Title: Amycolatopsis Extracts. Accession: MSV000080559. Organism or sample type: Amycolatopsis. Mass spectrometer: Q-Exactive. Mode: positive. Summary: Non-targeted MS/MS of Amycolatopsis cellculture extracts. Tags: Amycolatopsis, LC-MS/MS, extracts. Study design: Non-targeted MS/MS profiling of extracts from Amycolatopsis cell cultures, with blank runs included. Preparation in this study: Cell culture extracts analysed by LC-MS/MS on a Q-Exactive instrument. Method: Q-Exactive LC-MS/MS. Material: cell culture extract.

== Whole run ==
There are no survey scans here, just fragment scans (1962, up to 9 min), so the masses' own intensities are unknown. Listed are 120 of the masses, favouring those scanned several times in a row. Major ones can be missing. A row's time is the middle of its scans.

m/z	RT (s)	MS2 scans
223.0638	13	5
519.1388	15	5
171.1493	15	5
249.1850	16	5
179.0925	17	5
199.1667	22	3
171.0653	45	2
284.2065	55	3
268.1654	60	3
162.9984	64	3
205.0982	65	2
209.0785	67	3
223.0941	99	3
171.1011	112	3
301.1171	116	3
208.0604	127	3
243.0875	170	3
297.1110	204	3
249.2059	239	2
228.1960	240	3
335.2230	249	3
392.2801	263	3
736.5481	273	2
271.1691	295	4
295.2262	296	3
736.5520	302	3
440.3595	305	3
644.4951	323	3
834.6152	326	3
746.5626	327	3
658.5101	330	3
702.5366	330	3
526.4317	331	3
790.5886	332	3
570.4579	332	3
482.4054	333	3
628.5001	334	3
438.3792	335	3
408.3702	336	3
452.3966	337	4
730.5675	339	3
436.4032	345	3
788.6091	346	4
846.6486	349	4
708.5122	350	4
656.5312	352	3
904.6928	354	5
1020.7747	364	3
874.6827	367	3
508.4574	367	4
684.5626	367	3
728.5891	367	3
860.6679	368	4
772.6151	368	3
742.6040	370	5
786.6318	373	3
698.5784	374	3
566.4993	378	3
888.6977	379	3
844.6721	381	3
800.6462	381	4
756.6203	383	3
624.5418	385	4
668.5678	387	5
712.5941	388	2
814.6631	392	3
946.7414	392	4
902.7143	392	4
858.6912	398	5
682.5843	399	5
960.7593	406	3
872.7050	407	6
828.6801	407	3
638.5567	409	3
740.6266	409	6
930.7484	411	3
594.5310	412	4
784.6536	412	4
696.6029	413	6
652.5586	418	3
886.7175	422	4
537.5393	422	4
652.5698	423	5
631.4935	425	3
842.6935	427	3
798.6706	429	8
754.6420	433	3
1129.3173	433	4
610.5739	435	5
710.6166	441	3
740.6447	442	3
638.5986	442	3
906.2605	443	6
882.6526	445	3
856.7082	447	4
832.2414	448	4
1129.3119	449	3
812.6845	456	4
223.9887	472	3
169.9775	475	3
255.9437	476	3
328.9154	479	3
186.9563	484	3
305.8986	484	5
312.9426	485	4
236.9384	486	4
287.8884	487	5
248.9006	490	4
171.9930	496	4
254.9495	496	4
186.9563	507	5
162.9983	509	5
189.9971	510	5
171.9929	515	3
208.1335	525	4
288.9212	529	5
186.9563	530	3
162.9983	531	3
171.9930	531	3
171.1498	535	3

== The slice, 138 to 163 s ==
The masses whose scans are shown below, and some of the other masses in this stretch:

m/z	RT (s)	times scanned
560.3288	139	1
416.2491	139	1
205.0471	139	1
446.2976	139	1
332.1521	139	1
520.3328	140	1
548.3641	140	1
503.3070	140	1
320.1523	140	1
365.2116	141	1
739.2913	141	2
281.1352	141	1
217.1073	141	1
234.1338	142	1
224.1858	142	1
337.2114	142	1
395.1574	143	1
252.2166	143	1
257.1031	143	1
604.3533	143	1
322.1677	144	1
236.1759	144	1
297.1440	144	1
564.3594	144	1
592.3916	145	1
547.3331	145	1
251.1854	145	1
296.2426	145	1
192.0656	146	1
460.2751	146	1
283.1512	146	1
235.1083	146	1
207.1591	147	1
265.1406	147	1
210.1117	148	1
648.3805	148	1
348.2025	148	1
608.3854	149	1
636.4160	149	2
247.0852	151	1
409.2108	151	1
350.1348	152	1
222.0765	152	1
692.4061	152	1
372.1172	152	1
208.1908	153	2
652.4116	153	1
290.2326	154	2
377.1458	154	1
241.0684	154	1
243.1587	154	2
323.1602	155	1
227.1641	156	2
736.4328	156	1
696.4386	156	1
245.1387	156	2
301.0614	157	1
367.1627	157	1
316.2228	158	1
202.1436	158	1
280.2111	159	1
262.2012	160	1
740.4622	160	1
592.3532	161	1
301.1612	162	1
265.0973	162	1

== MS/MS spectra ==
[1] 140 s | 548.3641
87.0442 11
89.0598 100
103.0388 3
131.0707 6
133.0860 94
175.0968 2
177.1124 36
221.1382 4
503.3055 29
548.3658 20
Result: C24H54NO12+; most likely C24H50O12 as [M+NH4]+. No structure assigned. (p = 0.94).
Fragment ions:
- m/z 87.0442 C4H7O2+
- m/z 89.0598 C4H9O2+
- m/z 131.0707 C6H11O3+
- m/z 133.0860 C6H13O3+
- m/z 177.1124 C8H17O4+
- m/z 503.3055 C22H47O12+ (loss of C2H7N)
- m/z 548.3658 C24H54NO12+ precursor
Candidates for C24H50O12 [M+NH4]+, with the chance of each:
- 0.13 CCOCCOCCOCCOCCOCCOCCOCCOCCOCCOCCOCCO (in silico)
- 0.87 none of these

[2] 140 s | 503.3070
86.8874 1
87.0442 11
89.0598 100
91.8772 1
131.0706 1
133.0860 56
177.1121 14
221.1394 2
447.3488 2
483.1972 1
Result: Putatively undecaethylene glycol (C22H46O12, [M+H]+): OCCOCCOCCOCCOCCOCCOCCOCCOCCOCCOCCO.
Fragment ions:
- m/z 87.0442 C4H7O2+
- m/z 89.0598 C4H9O2+ (piece *CCOCCO)
- m/z 131.0706 C6H11O3+
- m/z 133.0860 C6H13O3+ (piece *CCOCCOCCO)
- m/z 177.1121 C8H17O4+ (piece *CCOCCOCCOCCO)
- m/z 221.1394 C10H21O5+ (piece *CCOCCOCCOCCOCCO)

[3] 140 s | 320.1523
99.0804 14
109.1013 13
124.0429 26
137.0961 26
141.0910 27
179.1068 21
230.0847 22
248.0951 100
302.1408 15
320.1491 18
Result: C14H26NO5S+; most likely C14H25NO5S as [M+H]+. No structure assigned. (p = 0.72).
Fragment ions:
- m/z 99.0804 C6H11O+
- m/z 109.1013 C8H13+
- m/z 124.0429 C3H10NO2S+
- m/z 137.0961 C9H13O+
- m/z 141.0910 C8H13O2+
- m/z 179.1068 C11H15O2+
- m/z 230.0847 C10H16NO3S+ (loss of C4H10O2)
- m/z 248.0951 C10H18NO4S+ (loss of C4H8O)
- m/z 302.1408 C14H24NO4S+ (loss of H2O)
- m/z 320.1491 C14H26NO5S+ precursor

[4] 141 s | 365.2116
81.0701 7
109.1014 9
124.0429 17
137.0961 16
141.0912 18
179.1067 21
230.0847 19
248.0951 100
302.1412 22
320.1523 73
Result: Neutral losses: C2H7N to 320.1523. Low-mass fragments fit 109.1014 C8H13+, 81.0701 C6H9+. No confident formula. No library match.

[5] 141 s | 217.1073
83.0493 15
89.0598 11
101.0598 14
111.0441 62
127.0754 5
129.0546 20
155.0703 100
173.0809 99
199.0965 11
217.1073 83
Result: Composition C10H17O5+; not identified further. (p = 0.99).
Fragment ions:
- m/z 83.0493 C5H7O+
- m/z 89.0598 C4H9O2+
- m/z 101.0598 C5H9O2+
- m/z 111.0441 C6H7O2+
- m/z 127.0754 C7H11O2+ (loss of C3H6O3)
- m/z 129.0546 C6H9O3+ (loss of C4H8O2)
- m/z 155.0703 C8H11O3+ (loss of C2H6O2)
- m/z 173.0809 C8H13O4+ (loss of C2H4O)
- m/z 199.0965 C10H15O4+ (loss of H2O)
- m/z 217.1073 C10H17O5+ precursor

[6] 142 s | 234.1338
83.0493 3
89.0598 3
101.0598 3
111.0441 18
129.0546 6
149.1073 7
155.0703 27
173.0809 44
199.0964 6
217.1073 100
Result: Composition C10H20NO5+; not identified further. (p = 1.00).
Fragment ions:
- m/z 111.0441 C6H7O2+
- m/z 129.0546 C6H9O3+
- m/z 155.0703 C8H11O3+
- m/z 173.0809 C8H13O4+ (loss of C2H7NO)
- m/z 199.0964 C10H15O4+ (loss of H2O + NH3)
- m/z 217.1073 C10H17O5+ (loss of NH3)

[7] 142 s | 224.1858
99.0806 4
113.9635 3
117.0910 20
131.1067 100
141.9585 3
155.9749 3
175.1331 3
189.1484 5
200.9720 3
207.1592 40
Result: C10H26NO4+; most likely C10H22O4 as [M+NH4]+. No structure assigned. (p = 0.99).
Fragment ions:
- m/z 99.0806 C6H11O+
- m/z 117.0910 C6H13O2+
- m/z 131.1067 C7H15O2+
- m/z 189.1484 C10H21O3+ (loss of H2O + NH3)
- m/z 207.1592 C10H23O4+ (loss of NH3)
Candidates for C10H22O4 [M+NH4]+, with the chance of each:
- 0.08 COCC(C)OCC(C)OCC(C)O
- 0.07 3-[3-(3-methoxypropoxy)propoxy]propan-1-ol, COCCCOCCCOCCCO
- 0.07 1-[1-(2-methoxypropoxy)propan-2-yloxy]propan-2-ol, COC(C)COCC(C)OCC(C)O
- 0.03 1-[2-(2-methoxypropoxy)propoxy]propan-2-ol, COC(C)COC(C)COCC(C)O
- 0.75 none of these

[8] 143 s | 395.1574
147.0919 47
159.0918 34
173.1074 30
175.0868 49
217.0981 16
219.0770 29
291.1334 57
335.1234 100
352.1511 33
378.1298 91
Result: C17H23N4O7+; most likely C17H22N4O7 as [M+H]+. No structure assigned. (p = 0.92).
Fragment ions:
- m/z 147.0919 C9H11N2+
- m/z 159.0918 C10H11N2+
- m/z 173.1074 C11H13N2+
- m/z 175.0868 C10H11N2O+
- m/z 217.0981 C12H13N2O2+
- m/z 219.0770 C11H11N2O3+
- m/z 291.1334 C15H19N2O4+
- m/z 335.1234 C16H19N2O6+ (loss of CH4N2O)
- m/z 352.1511 C16H22N3O6+ (loss of HNCO)
- m/z 378.1298 C17H20N3O7+ (loss of NH3)
Candidates for C17H22N4O7 [M+H]+, with the chance of each:
- 0.11 Cc1cc2nc(C(=O)NC(N)=O)c(=O)n(CC(O)C(O)C(O)CO)c2cc1C (in silico)
- 0.89 none of these

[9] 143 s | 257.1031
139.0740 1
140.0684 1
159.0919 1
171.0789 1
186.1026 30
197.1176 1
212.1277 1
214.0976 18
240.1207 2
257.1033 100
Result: Likely Lumiflavin, Cc1cc2nc3c(O)nc(=O)nc-3n(C)c2cc1C (C13H12N4O2, [M+H]+). (p = 0.81).
Fragment ions:
- m/z 186.1026 C11H12N3+ (loss of C2HNO2)
- m/z 214.0976 C12H12N3O+ (loss of HNCO)
- m/z 257.1033 C13H13N4O2+ precursor
Candidates for C13H12N4O2 [M+H]+, with the chance of each:
- 0.81 Lumiflavin, Cc1cc2nc3c(O)nc(=O)nc-3n(C)c2cc1C
- 0.19 none of these

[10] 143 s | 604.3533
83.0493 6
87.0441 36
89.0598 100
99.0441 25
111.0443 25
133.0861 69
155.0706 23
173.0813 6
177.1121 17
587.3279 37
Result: C26H54NO14+; most likely C26H50O14 as [M+NH4]+. No structure assigned. (p = 0.96).
Fragment ions:
- m/z 83.0493 C5H7O+
- m/z 87.0441 C4H7O2+
- m/z 89.0598 C4H9O2+
- m/z 99.0441 C5H7O2+
- m/z 111.0443 C6H7O2+
- m/z 133.0861 C6H13O3+
- m/z 155.0706 C8H11O3+
- m/z 173.0813 C8H13O4+
- m/z 177.1121 C8H17O4+
- m/z 587.3279 C26H51O14+ (loss of NH3)

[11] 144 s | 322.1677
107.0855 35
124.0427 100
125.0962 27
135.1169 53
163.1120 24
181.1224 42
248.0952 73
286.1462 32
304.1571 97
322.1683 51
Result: Tentative composition C14H28NO5S+. (p = 0.61).
Fragment ions:
- m/z 107.0855 C8H11+
- m/z 124.0427 C3H10NO2S+
- m/z 125.0962 C8H13O+
- m/z 135.1169 C10H15+
- m/z 163.1120 C11H15O+
- m/z 181.1224 C11H17O2+
- m/z 248.0952 C10H18NO4S+ (loss of C4H10O)
- m/z 286.1462 C14H24NO3S+ (loss of 2 H2O)
- m/z 304.1571 C14H26NO4S+ (loss of H2O)
- m/z 322.1683 C14H28NO5S+ precursor

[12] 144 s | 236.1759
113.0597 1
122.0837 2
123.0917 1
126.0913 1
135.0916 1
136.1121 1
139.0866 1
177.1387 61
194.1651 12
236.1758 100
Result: Composition C13H22N3O+; not identified further. (p = 0.99).
Fragment ions:
- m/z 177.1387 C11H17N2+ (loss of C2H5NO)
- m/z 194.1651 C11H20N3+ (loss of C2H2O)
- m/z 236.1758 C13H22N3O+ precursor

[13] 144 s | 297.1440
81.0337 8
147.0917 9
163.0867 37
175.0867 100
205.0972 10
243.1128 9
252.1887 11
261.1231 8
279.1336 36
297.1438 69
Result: C14H21N2O5+; most likely C14H20N2O5 as [M+H]+. No structure assigned. (p = 0.99). Likely class: Benzimidazoles.
Fragment ions:
- m/z 81.0337 C5H5O+
- m/z 147.0917 C9H11N2+
- m/z 163.0867 C9H11N2O+
- m/z 175.0867 C10H11N2O+
- m/z 205.0972 C11H13N2O2+ (loss of C3H8O3)
- m/z 243.1128 C14H15N2O2+ (loss of 3 H2O)
- m/z 261.1231 C14H17N2O3+ (loss of 2 H2O)
- m/z 279.1336 C14H19N2O4+ (loss of H2O)
- m/z 297.1438 C14H21N2O5+ precursor
Candidates for C14H20N2O5 [M+H]+, with the chance of each:
- 0.16 Cc1cc2[nH]c(=O)n(CC(O)C(O)C(O)CO)c2cc1C (in silico)
- 0.84 none of these

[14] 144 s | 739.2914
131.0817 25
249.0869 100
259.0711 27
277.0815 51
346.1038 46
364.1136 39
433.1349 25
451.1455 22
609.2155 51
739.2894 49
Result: Tentatively Amychelin, O=CN(O)CCCC(NC(=O)C(CO)NC(=O)C(CO)NC(=O)C(CO)NC(=O)C1COC(c2ccccc2O)=N1)C(=O)NC1CCCN(O)C1=O or a related isomer (C30H42N8O14, [M+H]+). (p = 0.52). Likely class: Carboxylic acids and derivatives.
Fragment ions:
- m/z 131.0817 C5H11N2O2+
- m/z 259.0711 C13H11N2O4+
- m/z 277.0815 C13H13N2O5+
- m/z 739.2894 C30H43N8O14+ precursor
Candidates for C30H42N8O14 [M+H]+, with the chance of each:
- 0.42 Amychelin, O=CN(O)CCCC(NC(=O)C(CO)NC(=O)C(CO)NC(=O)C(CO)NC(=O)C1COC(c2ccccc2O)=N1)C(=O)NC1CCCN(O)C1=O
- 0.58 none of these

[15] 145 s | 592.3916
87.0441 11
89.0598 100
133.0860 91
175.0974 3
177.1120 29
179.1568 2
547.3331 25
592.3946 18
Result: C26H58NO13+; most likely C26H54O13 as [M+NH4]+. No structure assigned. (p = 0.77).
Fragment ions:
- m/z 87.0441 C4H7O2+
- m/z 89.0598 C4H9O2+
- m/z 133.0860 C6H13O3+
- m/z 177.1120 C8H17O4+
- m/z 547.3331 C24H51O13+ (loss of C2H7N)
- m/z 592.3946 C26H58NO13+ precursor
Candidates for C26H54O13 [M+NH4]+, with the chance of each:
- 0.43 CCOCCOCCOCCOCCOCCOCCOCCOCCOCCOCCOCCOCCO
- 0.05 OCCOCCOCCOCCOCCOCCCCOCCOCCOCCOCCOCCOCCO
- 0.52 none of these

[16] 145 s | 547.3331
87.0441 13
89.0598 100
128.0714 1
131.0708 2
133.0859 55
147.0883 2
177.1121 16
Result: Likely dodecaethylene glycol, OCCOCCOCCOCCOCCOCCOCCOCCOCCOCCOCCOCCO (C24H50O13, [M+H]+). (p = 0.84).
Fragment ions:
- m/z 87.0441 C4H7O2+
- m/z 89.0598 C4H9O2+ (piece *CCOCCO)
- m/z 133.0859 C6H13O3+ (piece *CCOCCOCCO)
- m/z 177.1121 C8H17O4+ (piece *CCOCCOCCOCCO)
Candidates for C24H50O13 [M+H]+, with the chance of each:
- 0.84 dodecaethylene glycol, OCCOCCOCCOCCOCCOCCOCCOCCOCCOCCOCCOCCO
- 0.16 none of these

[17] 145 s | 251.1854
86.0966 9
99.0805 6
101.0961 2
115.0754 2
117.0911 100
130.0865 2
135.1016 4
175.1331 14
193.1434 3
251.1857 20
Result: C12H27O5+; most likely C12H26O5 as [M+H]+. No structure assigned. (p = 1.00).
Fragment ions:
- m/z 99.0805 C6H11O+
- m/z 117.0911 C6H13O2+
- m/z 135.1016 C6H15O3+
- m/z 175.1331 C9H19O3+ (loss of C3H8O2)
- m/z 251.1857 C12H27O5+ precursor
Candidates for C12H26O5 [M+H]+, with the chance of each:
- 0.29 CC(O)COCC(C)OC(C)COCC(C)O
- 0.18 Tetrapropylene glycol, CC(O)COC(C)COC(C)COC(C)CO
- 0.17 CC(O)COC(C)COCC(C)OCC(C)O
- 0.09 1-[2-[2-(2-hydroxypropoxy)propoxy]propoxy]propan-2-ol, CC(O)COCC(C)OCC(C)OCC(C)O
- 0.09 3-[3-[3-(3-hydroxypropoxy)propoxy]propoxy]propan-1-ol, OCCCOCCCOCCCOCCCO
- 0.18 none of these

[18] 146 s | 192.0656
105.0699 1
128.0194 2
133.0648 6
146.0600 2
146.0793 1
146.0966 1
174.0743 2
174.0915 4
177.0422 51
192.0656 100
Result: C10H10NO3+; most likely C10H9NO3 as [M+H]+. No structure assigned. (p = 0.92).
Fragment ions:
- m/z 133.0648 C9H9O+ (loss of CHNO2)
- m/z 177.0422 C9H7NO3+•
- m/z 192.0656 C10H10NO3+ precursor
Candidates for C10H9NO3 [M+H]+, with the chance of each:
- 0.13 3-hydroxy-4-methoxy-1H-quinolin-2-one, COc1c(O)c(=O)[nH]c2ccccc12
- 0.11 7-hydroxy-6-methoxy-1H-quinolin-2-one, COc1cc2ccc(O)nc2cc1O
- 0.06 4-hydroxy-3-methoxy-1H-quinolin-2-one, COc1c(O)c2ccccc2[nH]c1=O
- 0.05 8-hydroxy-4-methoxy-1H-quinolin-2-one, COc1cc(O)nc2c(O)cccc12 (in silico)
- 0.65 none of these

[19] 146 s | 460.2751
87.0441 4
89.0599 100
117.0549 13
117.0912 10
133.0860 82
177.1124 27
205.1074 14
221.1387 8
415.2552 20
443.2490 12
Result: C19H42NO11+; most likely C19H38O11 as [M+NH4]+. No structure assigned. (p = 0.94).
Fragment ions:
- m/z 87.0441 C4H7O2+
- m/z 89.0599 C4H9O2+
- m/z 117.0549 C5H9O3+
- m/z 117.0912 C6H13O2+
- m/z 133.0860 C6H13O3+
- m/z 177.1124 C8H17O4+
- m/z 205.1074 C9H17O5+
- m/z 221.1387 C10H21O5+
- m/z 415.2552 C18H39O10+ (loss of CH3NO)
- m/z 443.2490 C19H39O11+ (loss of NH3)
Candidates for C19H38O11 [M+NH4]+, with the chance of each:
- 0.18 O=COCCOCCOCCOCCOCCOCCOCCOCCOCCO (in silico)
- 0.12 O=C(O)CCOCCOCCOCCOCCOCCOCCOCCOCCO
- 0.70 none of these

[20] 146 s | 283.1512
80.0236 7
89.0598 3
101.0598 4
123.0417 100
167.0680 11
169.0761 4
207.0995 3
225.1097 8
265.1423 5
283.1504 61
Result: Tentative composition C13H24NaO5+. This spectrum alone may not be enough to confirm it. (p = 0.64).
Fragment ions:
- m/z 123.0417 C5H8NaO2+
- m/z 167.0680 C7H12NaO3+
- m/z 225.1097 C10H18NaO4+ (loss of C3H6O)
- m/z 265.1423 C13H22NaO4+ (loss of H2O)
- m/z 283.1504 C13H24NaO5+ precursor

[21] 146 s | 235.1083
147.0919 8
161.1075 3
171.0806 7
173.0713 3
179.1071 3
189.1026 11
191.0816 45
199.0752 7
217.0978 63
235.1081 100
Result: [M+H]+ of C12H14N2O3; best candidate, uncertain: 4-(2-hydroxyethyl)-6,7-dimethyl-1H-quinoxaline-2,3-dione, Cc1cc2[nH]c(=O)c(=O)n(CCO)c2cc1C. (p = 0.55).
Fragment ions:
- m/z 147.0919 C9H11N2+ (loss of C3H4O3)
- m/z 161.1075 C10H13N2+ (loss of C2H2O3)
- m/z 173.0713 C10H9N2O+ (loss of C2H6O2)
- m/z 179.1071 C11H15O2+ (loss of CN2O)
- m/z 189.1026 C11H13N2O+ (loss of CH2O2)
- m/z 191.0816 C10H11N2O2+ (loss of C2H4O)
- m/z 217.0978 C12H13N2O2+ (loss of H2O)
- m/z 235.1081 C12H15N2O3+ precursor
Candidates for C12H14N2O3 [M+H]+, with the chance of each:
- 0.55 4-(2-hydroxyethyl)-6,7-dimethyl-1H-quinoxaline-2,3-dione, Cc1cc2[nH]c(=O)c(=O)n(CCO)c2cc1C
- 0.45 none of these

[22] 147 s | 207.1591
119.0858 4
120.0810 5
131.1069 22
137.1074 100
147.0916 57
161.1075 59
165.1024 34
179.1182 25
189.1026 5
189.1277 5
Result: Elutes with scan 7, and together they fit one molecule, C10H22O4, as [M+NH4]+ there and [M+H]+ here. That would make the ion C10H23O4+.

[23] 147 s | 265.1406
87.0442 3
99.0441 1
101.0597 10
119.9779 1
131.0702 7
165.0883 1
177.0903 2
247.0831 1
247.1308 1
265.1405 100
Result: C13H22NaO4+; most likely C13H22O4 as [M+Na]+. No structure assigned. Another ion of the same compound would help confirm this. (p = 0.83).
Fragment ions:
- m/z 87.0442 C4H7O2+
- m/z 99.0441 C5H7O2+
- m/z 101.0597 C5H9O2+
- m/z 131.0702 C6H11O3+
- m/z 165.0883 C8H14NaO2+
- m/z 177.0903 C11H13O2+
- m/z 247.1308 C13H20NaO3+ (loss of H2O)
- m/z 265.1405 C13H22NaO4+ precursor

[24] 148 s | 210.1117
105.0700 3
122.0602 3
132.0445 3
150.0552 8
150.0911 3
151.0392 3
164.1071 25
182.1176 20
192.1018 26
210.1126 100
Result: C11H16NO3+; most likely C11H15NO3 as [M+H]+. No structure assigned. (p = 0.91).
Fragment ions:
- m/z 105.0700 C8H9+
- m/z 122.0602 C7H8NO+ (loss of C4H8O2)
- m/z 132.0445 C8H6NO+
- m/z 150.0552 C8H8NO2+ (loss of C3H8O)
- m/z 150.0911 C9H12NO+ (loss of C2H4O2)
- m/z 151.0392 C8H7O3+ (loss of C3H9N)
- m/z 164.1071 C10H14NO+ (loss of CH2O2)
- m/z 182.1176 C10H16NO2+ (loss of CO)
- m/z 192.1018 C11H14NO2+ (loss of H2O)
- m/z 210.1126 C11H16NO3+ precursor

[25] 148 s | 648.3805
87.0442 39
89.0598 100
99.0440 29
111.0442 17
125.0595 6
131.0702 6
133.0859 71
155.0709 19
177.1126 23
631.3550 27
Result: C28H58NO15+; most likely C28H54O15 as [M+NH4]+. No structure assigned. (p = 0.96).
Fragment ions:
- m/z 87.0442 C4H7O2+
- m/z 89.0598 C4H9O2+
- m/z 99.0440 C5H7O2+
- m/z 111.0442 C6H7O2+
- m/z 125.0595 C7H9O2+
- m/z 131.0702 C6H11O3+
- m/z 133.0859 C6H13O3+
- m/z 155.0709 C8H11O3+
- m/z 177.1126 C8H17O4+
- m/z 631.3550 C28H55O15+ (loss of NH3)
Candidates for C28H54O15 [M+NH4]+, with the chance of each:
- 0.14 OCCOCCOCCOCCOCCOCCOC1COC2C(OCCOCCOCCOCCOCCO)COC12 (in silico)
- 0.86 none of these

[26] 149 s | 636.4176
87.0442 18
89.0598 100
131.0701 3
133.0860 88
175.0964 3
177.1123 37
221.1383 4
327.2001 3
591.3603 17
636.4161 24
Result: C28H62NO14+; most likely C28H58O14 as [M+NH4]+. No structure assigned. (p = 0.93). Likely class: Organooxygen compounds.
Fragment ions:
- m/z 87.0442 C4H7O2+
- m/z 89.0598 C4H9O2+
- m/z 133.0860 C6H13O3+
- m/z 177.1123 C8H17O4+
- m/z 591.3603 C26H55O14+ (loss of C2H7N)
- m/z 636.4161 C28H62NO14+ precursor
Candidates for C28H58O14 [M+NH4]+, with the chance of each:
- 0.19 CCOCCOCCOCCOCCOCCOCCOCCOCCOCCOCCOCCOCCOCCO
- 0.13 OCCOCCOCCOCCOCCOCCOCCCCOCCOCCOCCOCCOCCOCCO (in silico)
- 0.68 none of these

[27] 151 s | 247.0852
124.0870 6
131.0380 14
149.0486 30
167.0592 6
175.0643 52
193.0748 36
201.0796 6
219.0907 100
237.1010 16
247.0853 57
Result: Probably not a sample metabolite as such: calcium adduct ion, CaC9H19O5+. (p = 0.96)

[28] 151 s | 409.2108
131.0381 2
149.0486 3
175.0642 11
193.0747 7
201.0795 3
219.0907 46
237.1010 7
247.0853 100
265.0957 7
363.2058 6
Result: Reads as metal adduct ion. (p = 0.62)

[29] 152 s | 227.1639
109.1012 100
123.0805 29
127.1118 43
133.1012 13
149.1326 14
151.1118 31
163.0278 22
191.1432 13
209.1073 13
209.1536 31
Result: Composition C13H23O3+; not identified further. (p = 1.00).
Fragment ions:
- m/z 109.1012 C8H13+
- m/z 123.0805 C8H11O+
- m/z 127.1118 C8H15O+
- m/z 133.1012 C10H13+
- m/z 149.1326 C11H17+ (loss of C2H6O3)
- m/z 151.1118 C10H15O+ (loss of C3H8O2)
- m/z 191.1432 C13H19O+ (loss of 2 H2O)
- m/z 209.1536 C13H21O2+ (loss of H2O)

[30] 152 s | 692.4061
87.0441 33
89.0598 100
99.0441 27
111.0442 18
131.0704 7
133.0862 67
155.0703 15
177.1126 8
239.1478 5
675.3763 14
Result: C30H62NO16+; most likely C30H58O16 as [M+NH4]+. No structure assigned. (p = 0.96).
Fragment ions:
- m/z 87.0441 C4H7O2+
- m/z 89.0598 C4H9O2+
- m/z 99.0441 C5H7O2+
- m/z 111.0442 C6H7O2+
- m/z 131.0704 C6H11O3+
- m/z 133.0862 C6H13O3+
- m/z 155.0703 C8H11O3+
- m/z 177.1126 C8H17O4+
- m/z 239.1478 C10H23O6+
- m/z 675.3763 C30H59O16+ (loss of NH3)

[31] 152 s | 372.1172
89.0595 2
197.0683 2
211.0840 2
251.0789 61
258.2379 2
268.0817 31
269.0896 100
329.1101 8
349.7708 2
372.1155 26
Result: Composition C16H19N3NaO6+; not identified further. Another ion of the same compound would help confirm this. (p = 0.94).
Fragment ions:
- m/z 251.0789 C13H12N2NaO2+
- m/z 268.0817 C12H14NO6+
- m/z 269.0896 C13H14N2NaO3+
- m/z 329.1101 C15H18N2NaO5+ (loss of HNCO)
- m/z 372.1155 C16H19N3NaO6+ precursor

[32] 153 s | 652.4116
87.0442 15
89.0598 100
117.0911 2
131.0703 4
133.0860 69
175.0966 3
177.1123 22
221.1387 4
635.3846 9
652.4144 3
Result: C28H58O15, [M+NH4]+: HO-PEG14-OH or an isomer (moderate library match). OCCOCCOCCOCCOCCOCCOCCOCCOCCOCCOCCOCCOCCOCCO.
Fragment ions:
- m/z 87.0442 C4H7O2+
- m/z 89.0598 C4H9O2+
- m/z 117.0911 C6H13O2+
- m/z 131.0703 C6H11O3+
- m/z 133.0860 C6H13O3+
- m/z 175.0966 C8H15O4+
- m/z 177.1123 C8H17O4+
- m/z 221.1387 C10H21O5+
- m/z 652.4144 C28H62NO15+ precursor

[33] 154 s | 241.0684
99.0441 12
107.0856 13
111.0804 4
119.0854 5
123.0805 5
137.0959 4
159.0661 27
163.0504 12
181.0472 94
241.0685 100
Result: [M+Na]+ of C9H14O6; best candidate, uncertain: triacetin, CC(=O)OCC(COC(C)=O)OC(C)=O. Another ion of the same compound would help confirm this. (p = 0.51).
Fragment ions:
- m/z 99.0441 C5H7O2+
- m/z 111.0804 C7H11O+
- m/z 123.0805 C8H11O+
- m/z 159.0661 C7H11O4+ (loss of C2H3NaO2)
- m/z 181.0472 C7H10NaO4+ (loss of C2H4O2)
- m/z 241.0685 C9H14NaO6+ precursor

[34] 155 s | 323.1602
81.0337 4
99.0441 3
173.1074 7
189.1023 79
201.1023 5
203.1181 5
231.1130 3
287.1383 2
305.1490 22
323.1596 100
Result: C16H23N2O5+; most likely C16H22N2O5 as [M+H]+. No structure assigned. (p = 0.99).
Fragment ions:
- m/z 81.0337 C5H5O+
- m/z 173.1074 C11H13N2+
- m/z 189.1023 C11H13N2O+
- m/z 201.1023 C12H13N2O+
- m/z 203.1181 C12H15N2O+
- m/z 305.1490 C16H21N2O4+ (loss of H2O)
- m/z 323.1596 C16H23N2O5+ precursor
Candidates for C16H22N2O5 [M+H]+, with the chance of each:
- 0.22 Cc1cc2nc(C)c(=O)n(CC(O)C(O)C(O)CO)c2cc1C (in silico)
- 0.04 CC1CCn2c(=O)n(CC(O)C(O)C(O)CO)c3cccc1c32
- 0.74 none of these

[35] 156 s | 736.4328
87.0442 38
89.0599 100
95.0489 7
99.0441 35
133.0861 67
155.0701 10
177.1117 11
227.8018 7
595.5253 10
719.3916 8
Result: C32H66NO17+; most likely C32H62O17 as [M+NH4]+. No structure assigned. (p = 0.83).
Fragment ions:
- m/z 87.0442 C4H7O2+
- m/z 89.0599 C4H9O2+
- m/z 95.0489 C6H7O+
- m/z 99.0441 C5H7O2+
- m/z 133.0861 C6H13O3+
- m/z 155.0701 C8H11O3+
- m/z 177.1117 C8H17O4+
Candidates for C32H62O17 [M+NH4]+, with the chance of each:
- 0.12 OCCOCCOCCOCCOCCOCCOCCOC1COC2C(OCCOCCOCCOCCOCCOCCO)COC12 (in silico)
- 0.88 none of these

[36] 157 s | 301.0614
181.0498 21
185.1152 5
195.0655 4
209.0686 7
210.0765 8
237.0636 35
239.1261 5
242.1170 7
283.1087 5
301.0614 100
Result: C13H14N2NaO3S+; most likely C13H14N2O3S as [M+Na]+. No structure assigned. Another ion of the same compound would help confirm this. (p = 0.72).
Fragment ions:
- m/z 181.0498 C10H8NNaO+•
- m/z 195.0655 C11H10NNaO+•
- m/z 209.0686 C11H10N2NaO+ (loss of C2H4O2S)
- m/z 210.0765 C11H11N2NaO+•
- m/z 237.0636 C12H10N2NaO2+ (loss of CH4OS)
- m/z 301.0614 C13H14N2NaO3S+ precursor

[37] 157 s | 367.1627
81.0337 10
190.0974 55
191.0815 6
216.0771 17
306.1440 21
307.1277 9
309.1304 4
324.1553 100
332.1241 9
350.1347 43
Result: C16H23N4O6+; most likely C16H22N4O6 as [M+H]+. No structure assigned. (p = 0.87).
Fragment ions:
- m/z 81.0337 C5H5O+
- m/z 190.0974 C10H12N3O+
- m/z 191.0815 C10H11N2O2+
- m/z 216.0771 C11H10N3O2+
- m/z 306.1440 C15H20N3O4+ (loss of CH3NO2)
- m/z 307.1277 C15H19N2O5+ (loss of CH4N2O)
- m/z 324.1553 C15H22N3O5+ (loss of HNCO)
- m/z 332.1241 C16H18N3O5+ (loss of H2O + NH3)
- m/z 350.1347 C16H20N3O6+ (loss of NH3)

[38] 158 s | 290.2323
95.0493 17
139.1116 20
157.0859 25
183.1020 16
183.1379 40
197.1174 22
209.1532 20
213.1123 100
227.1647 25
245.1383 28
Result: Tentative composition C15H32NO4+. This scan alone may not settle the call. Some main peaks are unassigned, so the spectrum may be mixed.

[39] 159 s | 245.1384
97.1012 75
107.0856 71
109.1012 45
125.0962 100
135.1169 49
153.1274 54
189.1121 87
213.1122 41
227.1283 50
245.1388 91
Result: Composition C12H21O5+; not identified further. (p = 0.97).
Fragment ions:
- m/z 97.1012 C7H13+
- m/z 107.0856 C8H11+
- m/z 109.1012 C8H13+
- m/z 125.0962 C8H13O+
- m/z 135.1169 C10H15+
- m/z 153.1274 C10H17O+ (loss of C2H4O4)
- m/z 189.1121 C9H17O4+ (loss of C3H4O)
- m/z 213.1122 C11H17O4+ (loss of CH4O)
- m/z 227.1283 C12H19O4+ (loss of H2O)
- m/z 245.1388 C12H21O5+ precursor

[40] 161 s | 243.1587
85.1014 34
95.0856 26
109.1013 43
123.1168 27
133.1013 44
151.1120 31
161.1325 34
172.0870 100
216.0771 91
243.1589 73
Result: Composition C13H23O4+; not identified further. (p = 0.90).
Fragment ions:
- m/z 85.1014 C6H13+
- m/z 95.0856 C7H11+
- m/z 109.1013 C8H13+
- m/z 123.1168 C9H15+
- m/z 133.1013 C10H13+
- m/z 151.1120 C10H15O+ (loss of C3H8O3)
- m/z 161.1325 C12H17+
- m/z 243.1589 C13H23O4+ precursor

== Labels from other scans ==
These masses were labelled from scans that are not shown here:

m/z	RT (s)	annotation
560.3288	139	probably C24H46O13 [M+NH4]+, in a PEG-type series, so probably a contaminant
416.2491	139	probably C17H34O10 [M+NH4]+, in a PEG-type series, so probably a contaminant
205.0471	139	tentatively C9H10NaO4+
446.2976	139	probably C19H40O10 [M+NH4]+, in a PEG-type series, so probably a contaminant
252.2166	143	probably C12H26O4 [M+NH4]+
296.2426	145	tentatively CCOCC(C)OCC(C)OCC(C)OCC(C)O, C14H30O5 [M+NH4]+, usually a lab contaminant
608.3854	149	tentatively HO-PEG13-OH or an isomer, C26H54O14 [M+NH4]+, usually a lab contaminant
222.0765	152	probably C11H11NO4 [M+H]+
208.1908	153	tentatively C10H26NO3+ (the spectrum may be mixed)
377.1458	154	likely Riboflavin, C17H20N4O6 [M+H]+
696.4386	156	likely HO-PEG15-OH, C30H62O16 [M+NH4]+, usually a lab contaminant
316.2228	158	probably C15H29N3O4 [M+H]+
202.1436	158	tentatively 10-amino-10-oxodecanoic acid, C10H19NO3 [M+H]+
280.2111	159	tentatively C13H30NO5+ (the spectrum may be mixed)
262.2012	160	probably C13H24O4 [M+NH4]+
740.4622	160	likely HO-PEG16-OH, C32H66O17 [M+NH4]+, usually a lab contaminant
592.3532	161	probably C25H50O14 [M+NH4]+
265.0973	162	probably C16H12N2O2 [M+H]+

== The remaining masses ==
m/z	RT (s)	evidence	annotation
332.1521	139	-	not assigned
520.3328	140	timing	probably [M+NH4]+ of the molecule that gives 503.3070 (putatively undecaethylene glycol), usually a lab contaminant
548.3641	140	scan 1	probably C24H50O12 [M+NH4]+, in a PEG-type series, so probably a contaminant
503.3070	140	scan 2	putatively undecaethylene glycol, C22H46O12 [M+H]+, usually a lab contaminant
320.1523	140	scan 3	probably C14H25NO5S [M+H]+
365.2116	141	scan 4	not assigned
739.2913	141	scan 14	tentatively Amychelin or an isomer, C30H42N8O14 [M+H]+
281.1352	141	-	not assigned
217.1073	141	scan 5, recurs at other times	C10H17O5+ (perhaps background, or a peak's tail)
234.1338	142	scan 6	C10H20NO5+
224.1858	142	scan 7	probably C10H22O4 [M+NH4]+
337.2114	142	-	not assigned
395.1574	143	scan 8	probably C17H22N4O7 [M+H]+
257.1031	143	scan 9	likely Lumiflavin, C13H12N4O2 [M+H]+
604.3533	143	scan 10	probably C26H50O14 [M+NH4]+, in a PEG-type series, so probably a contaminant
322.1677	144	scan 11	tentatively C14H28NO5S+
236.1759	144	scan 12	C13H22N3O+
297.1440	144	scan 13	probably C14H20N2O5 [M+H]+
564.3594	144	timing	probably [M+NH4]+ of the molecule that gives 547.3331 (likely dodecaethylene glycol), usually a lab contaminant
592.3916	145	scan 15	probably C26H54O13 [M+NH4]+, in a PEG-type series, so probably a contaminant
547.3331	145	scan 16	likely dodecaethylene glycol, C24H50O13 [M+H]+, usually a lab contaminant
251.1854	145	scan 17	probably C12H26O5 [M+H]+
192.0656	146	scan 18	probably C10H9NO3 [M+H]+
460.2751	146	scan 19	probably C19H38O11 [M+NH4]+, in a PEG-type series, so probably a contaminant
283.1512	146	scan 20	tentatively C13H24NaO5+
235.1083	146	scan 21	tentatively 4-(2-hydroxyethyl)-6,7-dimethyl-1H-quinoxaline-2,3-dione, C12H14N2O3 [M+H]+
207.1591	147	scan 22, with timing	probably [M+H]+ of the molecule that gives 224.1858 (C10H22O4)
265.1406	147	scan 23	probably C13H22O4 [M+Na]+
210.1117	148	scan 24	probably C11H15NO3 [M+H]+
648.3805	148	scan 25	probably C28H54O15 [M+NH4]+, in a PEG-type series, so probably a contaminant
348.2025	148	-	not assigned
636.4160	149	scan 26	probably C28H58O14 [M+NH4]+, in a PEG-type series, so probably a contaminant
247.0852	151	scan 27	probably a calcium adduct ion
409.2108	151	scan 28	probably a metal adduct ion
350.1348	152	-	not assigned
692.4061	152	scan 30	probably C30H58O16 [M+NH4]+, in a PEG-type series, so probably a contaminant
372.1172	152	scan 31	probably C16H19N3NaO6+
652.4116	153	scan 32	tentatively HO-PEG14-OH or an isomer, C28H58O15 [M+NH4]+, usually a lab contaminant
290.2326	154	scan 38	tentatively C15H32NO4+ (the spectrum may be mixed)
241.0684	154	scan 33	tentatively triacetin, C9H14O6 [M+Na]+
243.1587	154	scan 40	C13H23O4+
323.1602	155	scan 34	probably C16H22N2O5 [M+H]+
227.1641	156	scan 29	C13H23O3+
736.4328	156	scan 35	probably C32H62O17 [M+NH4]+, in a PEG-type series, so probably a contaminant
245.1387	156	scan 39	C12H21O5+
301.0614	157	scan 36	probably C13H14N2O3S [M+Na]+
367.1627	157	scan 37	probably C16H22N4O6 [M+H]+
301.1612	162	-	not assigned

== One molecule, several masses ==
- At 140 s, 2 masses probably come from one molecule, putatively undecaethylene glycol (C22H46O12), usually a lab contaminant: 503.3070 [M+H]+ and 520.3328 [M+NH4]+.
- At 142 s, 2 masses probably come from one molecule, C10H22O4: 224.1858 [M+NH4]+ and 207.1591 [M+H]+.
- At 145 s, 2 masses probably come from one molecule, likely dodecaethylene glycol (C24H50O13), usually a lab contaminant: 547.3331 [M+H]+ and 564.3594 [M+NH4]+.